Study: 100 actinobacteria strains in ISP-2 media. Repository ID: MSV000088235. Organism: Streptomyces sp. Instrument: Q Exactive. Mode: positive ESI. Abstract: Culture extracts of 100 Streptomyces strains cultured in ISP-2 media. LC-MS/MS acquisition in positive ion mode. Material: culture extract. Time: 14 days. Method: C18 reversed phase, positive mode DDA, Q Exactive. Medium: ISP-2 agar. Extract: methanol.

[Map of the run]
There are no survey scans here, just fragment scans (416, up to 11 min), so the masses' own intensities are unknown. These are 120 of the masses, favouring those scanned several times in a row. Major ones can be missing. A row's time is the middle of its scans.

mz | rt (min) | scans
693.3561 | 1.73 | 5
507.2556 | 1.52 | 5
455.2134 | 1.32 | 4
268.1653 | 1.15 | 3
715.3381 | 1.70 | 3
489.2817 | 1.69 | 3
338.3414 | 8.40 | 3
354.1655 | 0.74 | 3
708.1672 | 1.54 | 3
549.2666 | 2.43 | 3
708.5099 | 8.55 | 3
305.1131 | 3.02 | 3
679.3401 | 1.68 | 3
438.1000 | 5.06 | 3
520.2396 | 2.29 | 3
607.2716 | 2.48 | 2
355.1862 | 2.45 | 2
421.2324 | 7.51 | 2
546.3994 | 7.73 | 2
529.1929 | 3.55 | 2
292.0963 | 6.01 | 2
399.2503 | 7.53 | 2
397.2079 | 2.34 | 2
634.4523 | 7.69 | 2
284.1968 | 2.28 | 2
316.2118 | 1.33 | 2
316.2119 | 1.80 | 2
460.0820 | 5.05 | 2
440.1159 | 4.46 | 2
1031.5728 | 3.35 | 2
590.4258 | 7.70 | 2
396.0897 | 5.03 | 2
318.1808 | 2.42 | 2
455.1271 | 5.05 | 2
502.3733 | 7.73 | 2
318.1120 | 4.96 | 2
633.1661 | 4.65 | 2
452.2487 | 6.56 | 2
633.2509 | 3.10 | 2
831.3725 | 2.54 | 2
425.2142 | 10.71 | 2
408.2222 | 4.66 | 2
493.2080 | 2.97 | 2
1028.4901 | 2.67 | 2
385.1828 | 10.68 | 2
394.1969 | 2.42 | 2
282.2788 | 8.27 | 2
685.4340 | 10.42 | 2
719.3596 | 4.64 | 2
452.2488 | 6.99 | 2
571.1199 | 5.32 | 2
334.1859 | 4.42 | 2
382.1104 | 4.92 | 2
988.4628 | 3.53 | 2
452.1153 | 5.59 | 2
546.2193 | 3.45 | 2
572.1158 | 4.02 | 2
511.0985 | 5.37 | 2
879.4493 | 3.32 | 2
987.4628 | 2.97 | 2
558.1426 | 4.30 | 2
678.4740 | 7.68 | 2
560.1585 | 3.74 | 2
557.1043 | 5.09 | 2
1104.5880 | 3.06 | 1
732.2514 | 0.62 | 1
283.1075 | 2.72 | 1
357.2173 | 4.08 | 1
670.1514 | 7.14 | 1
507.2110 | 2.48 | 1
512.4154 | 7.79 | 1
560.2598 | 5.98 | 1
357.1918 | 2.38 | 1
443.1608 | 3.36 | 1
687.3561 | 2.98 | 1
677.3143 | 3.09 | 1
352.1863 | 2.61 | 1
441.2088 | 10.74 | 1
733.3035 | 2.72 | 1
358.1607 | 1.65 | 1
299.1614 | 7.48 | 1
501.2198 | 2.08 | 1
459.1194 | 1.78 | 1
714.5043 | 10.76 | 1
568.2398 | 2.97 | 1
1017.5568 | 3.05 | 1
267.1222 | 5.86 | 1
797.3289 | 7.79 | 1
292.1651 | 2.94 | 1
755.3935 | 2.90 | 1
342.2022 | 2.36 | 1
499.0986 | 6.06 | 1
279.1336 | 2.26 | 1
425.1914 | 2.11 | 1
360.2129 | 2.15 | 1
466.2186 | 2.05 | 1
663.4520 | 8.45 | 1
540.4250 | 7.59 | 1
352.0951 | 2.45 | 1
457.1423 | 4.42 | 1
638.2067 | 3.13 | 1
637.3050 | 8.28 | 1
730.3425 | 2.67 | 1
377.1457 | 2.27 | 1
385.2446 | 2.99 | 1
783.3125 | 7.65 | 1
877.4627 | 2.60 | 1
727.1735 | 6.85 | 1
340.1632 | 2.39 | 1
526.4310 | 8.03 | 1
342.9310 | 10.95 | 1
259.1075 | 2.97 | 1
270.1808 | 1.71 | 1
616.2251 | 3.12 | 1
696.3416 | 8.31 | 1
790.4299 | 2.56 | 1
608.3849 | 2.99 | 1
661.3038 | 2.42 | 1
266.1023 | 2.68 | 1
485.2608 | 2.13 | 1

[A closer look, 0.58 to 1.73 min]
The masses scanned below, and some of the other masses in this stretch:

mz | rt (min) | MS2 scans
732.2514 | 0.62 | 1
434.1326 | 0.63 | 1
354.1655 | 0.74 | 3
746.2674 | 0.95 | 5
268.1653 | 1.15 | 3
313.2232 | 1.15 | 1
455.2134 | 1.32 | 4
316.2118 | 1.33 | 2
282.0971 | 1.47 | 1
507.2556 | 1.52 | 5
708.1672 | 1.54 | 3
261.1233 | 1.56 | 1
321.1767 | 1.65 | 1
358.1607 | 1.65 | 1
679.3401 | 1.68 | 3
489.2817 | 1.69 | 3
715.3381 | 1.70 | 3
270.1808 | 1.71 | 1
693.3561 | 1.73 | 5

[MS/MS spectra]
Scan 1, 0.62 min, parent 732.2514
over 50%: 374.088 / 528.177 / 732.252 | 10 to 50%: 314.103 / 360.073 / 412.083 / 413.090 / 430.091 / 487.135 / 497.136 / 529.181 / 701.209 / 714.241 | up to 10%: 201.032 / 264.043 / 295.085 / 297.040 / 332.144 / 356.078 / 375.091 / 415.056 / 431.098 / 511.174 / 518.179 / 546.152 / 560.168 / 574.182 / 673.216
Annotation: Precursor loses H2O to 714.241, CH5N to 701.209. No confident formula. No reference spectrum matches.

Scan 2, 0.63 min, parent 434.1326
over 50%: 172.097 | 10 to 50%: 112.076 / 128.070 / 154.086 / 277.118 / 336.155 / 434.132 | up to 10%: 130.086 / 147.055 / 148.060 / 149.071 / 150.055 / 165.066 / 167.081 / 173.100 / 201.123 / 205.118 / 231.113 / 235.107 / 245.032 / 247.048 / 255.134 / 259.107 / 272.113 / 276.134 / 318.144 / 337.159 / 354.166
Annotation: Precursor loses H3PO4 to 336.155. Ranked ion formulas (unconfirmed): C16H25N3O9P+ 0.67. If right, neutral C16H24N3O9P, [M+H]+. Under C16H25N3O9P+: fragment formulas: 354.166 C16H24N3O6+, 336.155 C16H22N3O5+, 277.118 C14H17N2O4+, 276.134 C14H18N3O3+, 272.113 C12H18NO6+, 259.107 C14H15N2O3+, 247.048 C8H12N2O5P+, 245.032 C8H10N2O5P+, 235.107 C12H15N2O3+, 172.097 C8H14NO3+, 165.066 C8H9N2O2+, 154.086 C8H12NO2+, 150.055 C8H8NO2+, 147.055 C8H7N2O+, 128.070 C6H10NO2+, 112.076 C6H10NO+. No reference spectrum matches.

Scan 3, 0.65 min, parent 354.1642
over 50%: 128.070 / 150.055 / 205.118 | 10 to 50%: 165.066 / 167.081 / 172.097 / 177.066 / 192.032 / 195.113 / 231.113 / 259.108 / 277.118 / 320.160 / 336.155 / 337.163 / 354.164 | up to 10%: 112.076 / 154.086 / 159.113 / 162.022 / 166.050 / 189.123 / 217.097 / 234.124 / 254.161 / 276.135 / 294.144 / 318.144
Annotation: Best ion formula, uncertain: C16H24N3O6+.
Assigned peaks: 112.076 C6H10NO+; 128.070 C6H10NO2+; 150.055 C8H8NO2+; 154.086 C8H12NO2+; 159.113 C7H15N2O2+; 165.066 C8H9N2O2+; 166.050 C8H8NO3+; 167.081 C8H11N2O2+; 172.097 C8H14NO3+; 177.066 C9H9N2O2+; 189.123 C8H17N2O3+; 195.113 C10H15N2O2+; 205.118 C8H17N2O4+; 217.097 C12H13N2O2+; 231.113 C13H15N2O2+; 234.124 C12H16N3O2+; 259.108 C14H15N2O3+; 276.135 C14H18N3O3+; 277.118 C14H17N2O4+; 294.144 C14H20N3O4+; 318.144 C16H20N3O4+; 336.155 C16H22N3O5+; 337.163 C16H23N3O5+•; 354.164 C16H24N3O6+ precursor

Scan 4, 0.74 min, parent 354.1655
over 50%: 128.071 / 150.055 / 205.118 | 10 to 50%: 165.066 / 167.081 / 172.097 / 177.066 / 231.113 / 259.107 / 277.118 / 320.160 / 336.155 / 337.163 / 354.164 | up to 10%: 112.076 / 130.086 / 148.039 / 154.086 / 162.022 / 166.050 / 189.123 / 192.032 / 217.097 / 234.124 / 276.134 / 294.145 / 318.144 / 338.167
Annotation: Best ion formula, uncertain: C16H24N3O6+.
Assigned peaks: 112.076 C6H10NO+; 128.071 C6H10NO2+; 130.086 C6H12NO2+; 150.055 C8H8NO2+; 154.086 C8H12NO2+; 165.066 C8H9N2O2+; 166.050 C8H8NO3+; 167.081 C8H11N2O2+; 172.097 C8H14NO3+; 177.066 C9H9N2O2+; 189.123 C8H17N2O3+; 205.118 C8H17N2O4+; 217.097 C12H13N2O2+; 231.113 C13H15N2O2+; 234.124 C12H16N3O2+; 259.107 C14H15N2O3+; 276.134 C14H18N3O3+; 277.118 C14H17N2O4+; 294.145 C14H20N3O4+; 318.144 C16H20N3O4+; 336.155 C16H22N3O5+; 337.163 C16H23N3O5+•; 354.164 C16H24N3O6+ precursor

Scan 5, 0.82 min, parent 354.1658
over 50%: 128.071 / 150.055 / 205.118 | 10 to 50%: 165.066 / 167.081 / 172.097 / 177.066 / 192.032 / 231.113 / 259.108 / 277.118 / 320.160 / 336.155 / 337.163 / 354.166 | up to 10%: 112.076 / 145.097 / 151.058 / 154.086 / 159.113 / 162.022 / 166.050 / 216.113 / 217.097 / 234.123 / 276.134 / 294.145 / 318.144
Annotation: Best ion formula, uncertain: C16H24N3O6+.
Assigned peaks: 112.076 C6H10NO+; 128.071 C6H10NO2+; 145.097 C6H13N2O2+; 150.055 C8H8NO2+; 154.086 C8H12NO2+; 159.113 C7H15N2O2+; 165.066 C8H9N2O2+; 166.050 C8H8NO3+; 167.081 C8H11N2O2+; 172.097 C8H14NO3+; 177.066 C9H9N2O2+; 205.118 C8H17N2O4+; 216.113 C12H14N3O+; 217.097 C12H13N2O2+; 231.113 C13H15N2O2+; 234.123 C12H16N3O2+; 259.108 C14H15N2O3+; 276.134 C14H18N3O3+; 277.118 C14H17N2O4+; 294.145 C14H20N3O4+; 318.144 C16H20N3O4+; 336.155 C16H22N3O5+; 337.163 C16H23N3O5+•; 354.166 C16H24N3O6+ precursor

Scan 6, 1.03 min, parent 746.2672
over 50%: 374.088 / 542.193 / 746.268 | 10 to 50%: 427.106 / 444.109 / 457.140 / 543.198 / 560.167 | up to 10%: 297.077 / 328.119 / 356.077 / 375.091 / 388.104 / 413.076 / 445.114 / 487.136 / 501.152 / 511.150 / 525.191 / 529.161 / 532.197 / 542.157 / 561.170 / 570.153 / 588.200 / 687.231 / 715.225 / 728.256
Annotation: No confident formula. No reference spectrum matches.

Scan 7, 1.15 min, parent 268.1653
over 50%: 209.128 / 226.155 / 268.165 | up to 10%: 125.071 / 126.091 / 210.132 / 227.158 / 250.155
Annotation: Composition C13H22N3O3+; not identified further. Class: Carboxylic acids and derivatives.
Assigned peaks: 209.128 C11H17N2O2+; 226.155 C11H20N3O2+; 268.165 C13H22N3O3+ precursor

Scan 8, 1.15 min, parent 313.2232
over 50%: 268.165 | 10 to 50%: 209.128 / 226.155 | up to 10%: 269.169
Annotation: Precursor loses C2H7N to 268.165. Ranked ion formulas (unconfirmed): C15H29N4O3+ 0.64. If right, neutral C15H28N4O3, [M+H]+. Under C15H29N4O3+: peaks explained: 268.165 C13H22N3O3+, 226.155 C11H20N3O2+, 209.128 C11H17N2O2+. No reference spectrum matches.

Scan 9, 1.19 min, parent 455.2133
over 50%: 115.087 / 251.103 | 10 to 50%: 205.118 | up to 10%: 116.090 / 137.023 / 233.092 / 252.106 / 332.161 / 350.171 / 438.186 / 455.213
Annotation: C20H31N4O8+; most likely C20H30N4O8 as [M+H]+. No structure assigned. Class: Carboxylic acids and derivatives.
Chance of each structure for C20H30N4O8 [M+H]+: 0.19 CC(=O)N(O)CCCCC(NC(=O)C(CCCN)NC(=O)c1cccc(O)c1O)C(=O)O (in silico); 0.81 not listed
Assigned peaks: 115.087 C5H11N2O+; 205.118 C8H17N2O4+; 251.103 C12H15N2O4+; 350.171 C17H24N3O5+; 455.213 C20H31N4O8+ precursor

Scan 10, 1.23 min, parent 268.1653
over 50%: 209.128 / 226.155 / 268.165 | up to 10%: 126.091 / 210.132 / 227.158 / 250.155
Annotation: C13H22N3O3+; most likely C13H21N3O3 as [M+H]+. No structure assigned. Class: Carboxylic acids and derivatives.
Chance of each structure for C13H21N3O3 [M+H]+: 0.21 CC(=O)NCCCCC1NC(=O)C2CCCN2C1=O (in silico); 0.79 not listed
Assigned peaks: 209.128 C11H17N2O2+; 226.155 C11H20N3O2+; 268.165 C13H22N3O3+ precursor

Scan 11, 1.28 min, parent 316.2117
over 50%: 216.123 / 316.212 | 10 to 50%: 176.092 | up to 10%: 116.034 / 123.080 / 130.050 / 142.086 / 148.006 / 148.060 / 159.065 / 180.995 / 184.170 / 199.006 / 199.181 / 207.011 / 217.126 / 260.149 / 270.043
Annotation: [M+H]+ of C16H29NO5; best candidate, uncertain: COC(=O)CCC(=O)OCCN1C(C)(C)CC(O)CC1(C)C.
Chance of each structure for C16H29NO5 [M+H]+: 0.61 COC(=O)CCC(=O)OCCN1C(C)(C)CC(O)CC1(C)C; 0.06 C=C(CC(=O)OC)OOCCN1C(C)(C)CC(O)CC1(C)C; 0.03 COC(=O)CCC(=O)OCCN1C(C)(C)CCC(O)C1(C)C; 0.30 not listed
Assigned peaks: 159.065 C7H11O4+; 176.092 C7H14NO4+; 216.123 C10H18NO4+; 316.212 C16H30NO5+ precursor

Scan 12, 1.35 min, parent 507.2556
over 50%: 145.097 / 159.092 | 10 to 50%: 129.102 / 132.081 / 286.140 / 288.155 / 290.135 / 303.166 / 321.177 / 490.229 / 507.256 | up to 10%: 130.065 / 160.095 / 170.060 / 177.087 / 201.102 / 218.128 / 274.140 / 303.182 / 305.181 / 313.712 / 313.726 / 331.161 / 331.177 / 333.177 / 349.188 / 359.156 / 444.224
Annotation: C23H35N6O7+; most likely C23H34N6O7 as [M+H]+. No structure assigned.
Assigned peaks: 129.102 C6H13N2O+; 132.081 C9H10N+; 145.097 C6H13N2O2+; 159.092 C10H11N2+; 170.060 C11H8NO+; 177.087 C6H13N2O4+; 201.102 C12H13N2O+; 218.128 C12H16N3O+; 286.140 C12H20N3O5+; 288.155 C12H22N3O5+; 290.135 C11H20N3O6+; 303.166 C12H23N4O5+; 321.177 C12H25N4O6+; 331.161 C13H23N4O6+; 349.188 C17H25N4O4+; 359.156 C14H23N4O7+; 444.224 C22H30N5O5+; 490.229 C23H32N5O7+; 507.256 C23H35N6O7+ precursor

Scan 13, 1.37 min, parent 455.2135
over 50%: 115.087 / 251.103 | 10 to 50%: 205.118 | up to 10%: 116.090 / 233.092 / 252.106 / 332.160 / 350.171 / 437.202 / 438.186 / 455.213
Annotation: C20H31N4O8+; most likely C20H30N4O8 as [M+H]+. No structure assigned. Class: Carboxylic acids and derivatives.
Chance of each structure for C20H30N4O8 [M+H]+: 0.19 CC(=O)N(O)CCCCC(NC(=O)C(CCCN)NC(=O)c1cccc(O)c1O)C(=O)O (in silico); 0.81 not listed
Assigned peaks: 115.087 C5H11N2O+; 205.118 C8H17N2O4+; 251.103 C12H15N2O4+; 350.171 C17H24N3O5+; 455.213 C20H31N4O8+ precursor

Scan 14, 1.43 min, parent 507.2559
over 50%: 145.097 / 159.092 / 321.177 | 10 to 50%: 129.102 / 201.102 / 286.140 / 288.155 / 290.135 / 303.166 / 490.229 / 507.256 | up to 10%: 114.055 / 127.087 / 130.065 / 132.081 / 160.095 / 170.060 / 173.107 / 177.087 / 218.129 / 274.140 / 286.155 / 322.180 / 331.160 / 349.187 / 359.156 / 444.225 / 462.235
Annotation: C23H35N6O7+; most likely C23H34N6O7 as [M+H]+. No structure assigned.
Assigned peaks: 127.087 C6H11N2O+; 129.102 C6H13N2O+; 130.065 C9H8N+; 132.081 C9H10N+; 145.097 C6H13N2O2+; 159.092 C10H11N2+; 170.060 C11H8NO+; 177.087 C6H13N2O4+; 201.102 C12H13N2O+; 218.129 C12H16N3O+; 286.140 C12H20N3O5+; 286.155 C16H20N3O2+; 288.155 C12H22N3O5+; 290.135 C11H20N3O6+; 303.166 C12H23N4O5+; 321.177 C12H25N4O6+; 331.160 C13H23N4O6+; 349.187 C17H25N4O4+; 359.156 C14H23N4O7+; 444.225 C22H30N5O5+; 490.229 C23H32N5O7+; 507.256 C23H35N6O7+ precursor

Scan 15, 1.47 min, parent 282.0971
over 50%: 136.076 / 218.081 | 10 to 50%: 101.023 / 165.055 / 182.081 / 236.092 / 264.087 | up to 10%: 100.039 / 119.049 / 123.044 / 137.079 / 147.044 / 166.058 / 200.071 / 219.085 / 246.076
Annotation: Likely O=C(O)CCC(=O)NC(Cc1ccc(O)cc1)C(=O)O (C13H15NO6, [M+H]+).
Chance of each structure for C13H15NO6 [M+H]+: 0.74 O=C(O)CCC(=O)NC(Cc1ccc(O)cc1)C(=O)O; 0.26 not listed
Assigned peaks: 101.023 C4H5O3+ (*C(=O)CCC(=O)O); 119.049 C8H7O+; 123.044 C7H7O2+; 136.076 C8H10NO+ tyrosine immonium; 147.044 C9H7O2+; 165.055 C9H9O3+ (*C(Cc1ccc(O)cc1)C(=O)O); 182.081 C9H12NO3+ (*NC(Cc1ccc(O)cc1)C(=O)O); 200.071 C12H10NO2+; 218.081 C12H12NO3+; 236.092 C12H14NO4+; 246.076 C13H12NO4+; 264.087 C13H14NO5+

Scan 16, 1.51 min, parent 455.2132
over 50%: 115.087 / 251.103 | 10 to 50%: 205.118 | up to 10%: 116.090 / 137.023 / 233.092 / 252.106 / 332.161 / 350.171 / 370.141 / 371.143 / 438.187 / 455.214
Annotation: C20H31N4O8+; most likely C20H30N4O8 as [M+H]+. No structure assigned.
Chance of each structure for C20H30N4O8 [M+H]+: 0.19 CC(=O)N(O)CCCCC(NC(=O)C(CCCN)NC(=O)c1cccc(O)c1O)C(=O)O (in silico); 0.81 not listed
Assigned peaks: 115.087 C5H11N2O+; 205.118 C8H17N2O4+; 251.103 C12H15N2O4+; 350.171 C17H24N3O5+; 455.214 C20H31N4O8+ precursor

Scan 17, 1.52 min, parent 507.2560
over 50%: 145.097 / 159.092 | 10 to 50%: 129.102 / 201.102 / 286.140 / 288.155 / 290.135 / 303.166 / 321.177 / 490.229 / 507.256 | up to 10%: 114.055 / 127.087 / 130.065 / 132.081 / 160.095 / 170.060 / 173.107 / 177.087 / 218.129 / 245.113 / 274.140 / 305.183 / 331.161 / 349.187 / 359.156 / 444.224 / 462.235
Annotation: C23H35N6O7+; most likely C23H34N6O7 as [M+H]+. No structure assigned.
Assigned peaks: 127.087 C6H11N2O+; 129.102 C6H13N2O+; 130.065 C9H8N+; 132.081 C9H10N+; 145.097 C6H13N2O2+; 159.092 C10H11N2+; 170.060 C11H8NO+; 177.087 C6H13N2O4+; 201.102 C12H13N2O+; 218.129 C12H16N3O+; 245.113 C10H17N2O5+; 274.140 C11H20N3O5+; 286.140 C12H20N3O5+; 288.155 C12H22N3O5+; 290.135 C11H20N3O6+; 303.166 C12H23N4O5+; 321.177 C12H25N4O6+; 331.161 C13H23N4O6+; 349.187 C17H25N4O4+; 359.156 C14H23N4O7+; 444.224 C22H30N5O5+; 462.235 C22H32N5O6+; 490.229 C23H32N5O7+; 507.256 C23H35N6O7+ precursor

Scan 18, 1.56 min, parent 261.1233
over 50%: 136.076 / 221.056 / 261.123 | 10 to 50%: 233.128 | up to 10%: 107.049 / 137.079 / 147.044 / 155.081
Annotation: Composition C14H17N2O3+; not identified further.

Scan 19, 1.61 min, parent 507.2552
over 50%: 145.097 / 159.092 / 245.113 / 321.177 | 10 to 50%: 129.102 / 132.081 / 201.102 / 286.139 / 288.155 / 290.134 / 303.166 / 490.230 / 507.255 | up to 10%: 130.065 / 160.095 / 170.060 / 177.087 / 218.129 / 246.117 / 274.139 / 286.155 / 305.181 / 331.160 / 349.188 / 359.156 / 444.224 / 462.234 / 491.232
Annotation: C23H35N6O7+; most likely C23H34N6O7 as [M+H]+. No structure assigned.
Assigned peaks: 129.102 C6H13N2O+; 130.065 C9H8N+; 132.081 C9H10N+; 145.097 C6H13N2O2+; 159.092 C10H11N2+; 170.060 C11H8NO+; 177.087 C6H13N2O4+; 201.102 C12H13N2O+; 218.129 C12H16N3O+; 245.113 C10H17N2O5+; 286.139 C12H20N3O5+; 288.155 C12H22N3O5+; 290.134 C11H20N3O6+; 303.166 C12H23N4O5+; 321.177 C12H25N4O6+; 331.160 C13H23N4O6+; 349.188 C17H25N4O4+; 359.156 C14H23N4O7+; 490.230 C23H32N5O7+; 507.255 C23H35N6O7+ precursor

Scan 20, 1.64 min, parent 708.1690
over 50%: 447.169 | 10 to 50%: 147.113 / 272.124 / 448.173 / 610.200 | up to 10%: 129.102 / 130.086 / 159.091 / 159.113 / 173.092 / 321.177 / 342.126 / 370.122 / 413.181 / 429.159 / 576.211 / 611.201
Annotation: Formula only (level 4): C23H38N3O18PS, [M+H]+.
Assigned peaks: 130.086 C6H12NO2+; 147.113 C6H15N2O2+; 610.200 C23H37N3O14P+

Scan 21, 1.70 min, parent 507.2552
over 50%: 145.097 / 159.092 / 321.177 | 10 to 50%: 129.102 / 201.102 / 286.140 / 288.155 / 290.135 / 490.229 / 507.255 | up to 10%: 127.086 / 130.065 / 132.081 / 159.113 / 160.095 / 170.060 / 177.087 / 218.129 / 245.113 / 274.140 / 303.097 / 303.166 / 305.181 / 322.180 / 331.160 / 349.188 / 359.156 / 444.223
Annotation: C23H35N6O7+; most likely C23H34N6O7 as [M+H]+. No structure assigned.
Assigned peaks: 127.086 C6H11N2O+; 129.102 C6H13N2O+; 130.065 C9H8N+; 132.081 C9H10N+; 145.097 C6H13N2O2+; 159.092 C10H11N2+; 159.113 C7H15N2O2+; 177.087 C6H13N2O4+; 201.102 C12H13N2O+; 218.129 C12H16N3O+; 245.113 C10H17N2O5+; 286.140 C12H20N3O5+; 288.155 C12H22N3O5+; 290.135 C11H20N3O6+; 303.166 C12H23N4O5+; 321.177 C12H25N4O6+; 331.160 C13H23N4O6+; 349.188 C17H25N4O4+; 359.156 C14H23N4O7+; 490.229 C23H32N5O7+; 507.255 C23H35N6O7+ precursor

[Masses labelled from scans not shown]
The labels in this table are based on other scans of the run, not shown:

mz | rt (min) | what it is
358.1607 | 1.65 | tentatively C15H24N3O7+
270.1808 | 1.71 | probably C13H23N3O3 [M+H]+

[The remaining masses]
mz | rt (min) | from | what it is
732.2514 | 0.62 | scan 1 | no label
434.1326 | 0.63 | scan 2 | no label
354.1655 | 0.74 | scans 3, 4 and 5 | tentatively C16H24N3O6+
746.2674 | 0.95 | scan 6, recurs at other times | no label (perhaps background, or a peak's tail)
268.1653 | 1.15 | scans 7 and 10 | probably C13H21N3O3 [M+H]+
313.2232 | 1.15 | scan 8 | no label
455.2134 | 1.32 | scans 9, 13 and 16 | probably C20H30N4O8 [M+H]+
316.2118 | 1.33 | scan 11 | tentatively COC(=O)CCC(=O)OCCN1C(C)(C)CC(O)CC1(C)C, C16H29NO5 [M+H]+, usually a lab contaminant
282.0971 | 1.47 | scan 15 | likely O=C(O)CCC(=O)NC(Cc1ccc(O)cc1)C(=O)O, C13H15NO6 [M+H]+
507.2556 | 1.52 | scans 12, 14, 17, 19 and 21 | probably C23H34N6O7 [M+H]+
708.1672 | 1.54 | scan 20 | probably C23H38N3O18PS [M+H]+
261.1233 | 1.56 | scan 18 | probably C14H17N2O3+
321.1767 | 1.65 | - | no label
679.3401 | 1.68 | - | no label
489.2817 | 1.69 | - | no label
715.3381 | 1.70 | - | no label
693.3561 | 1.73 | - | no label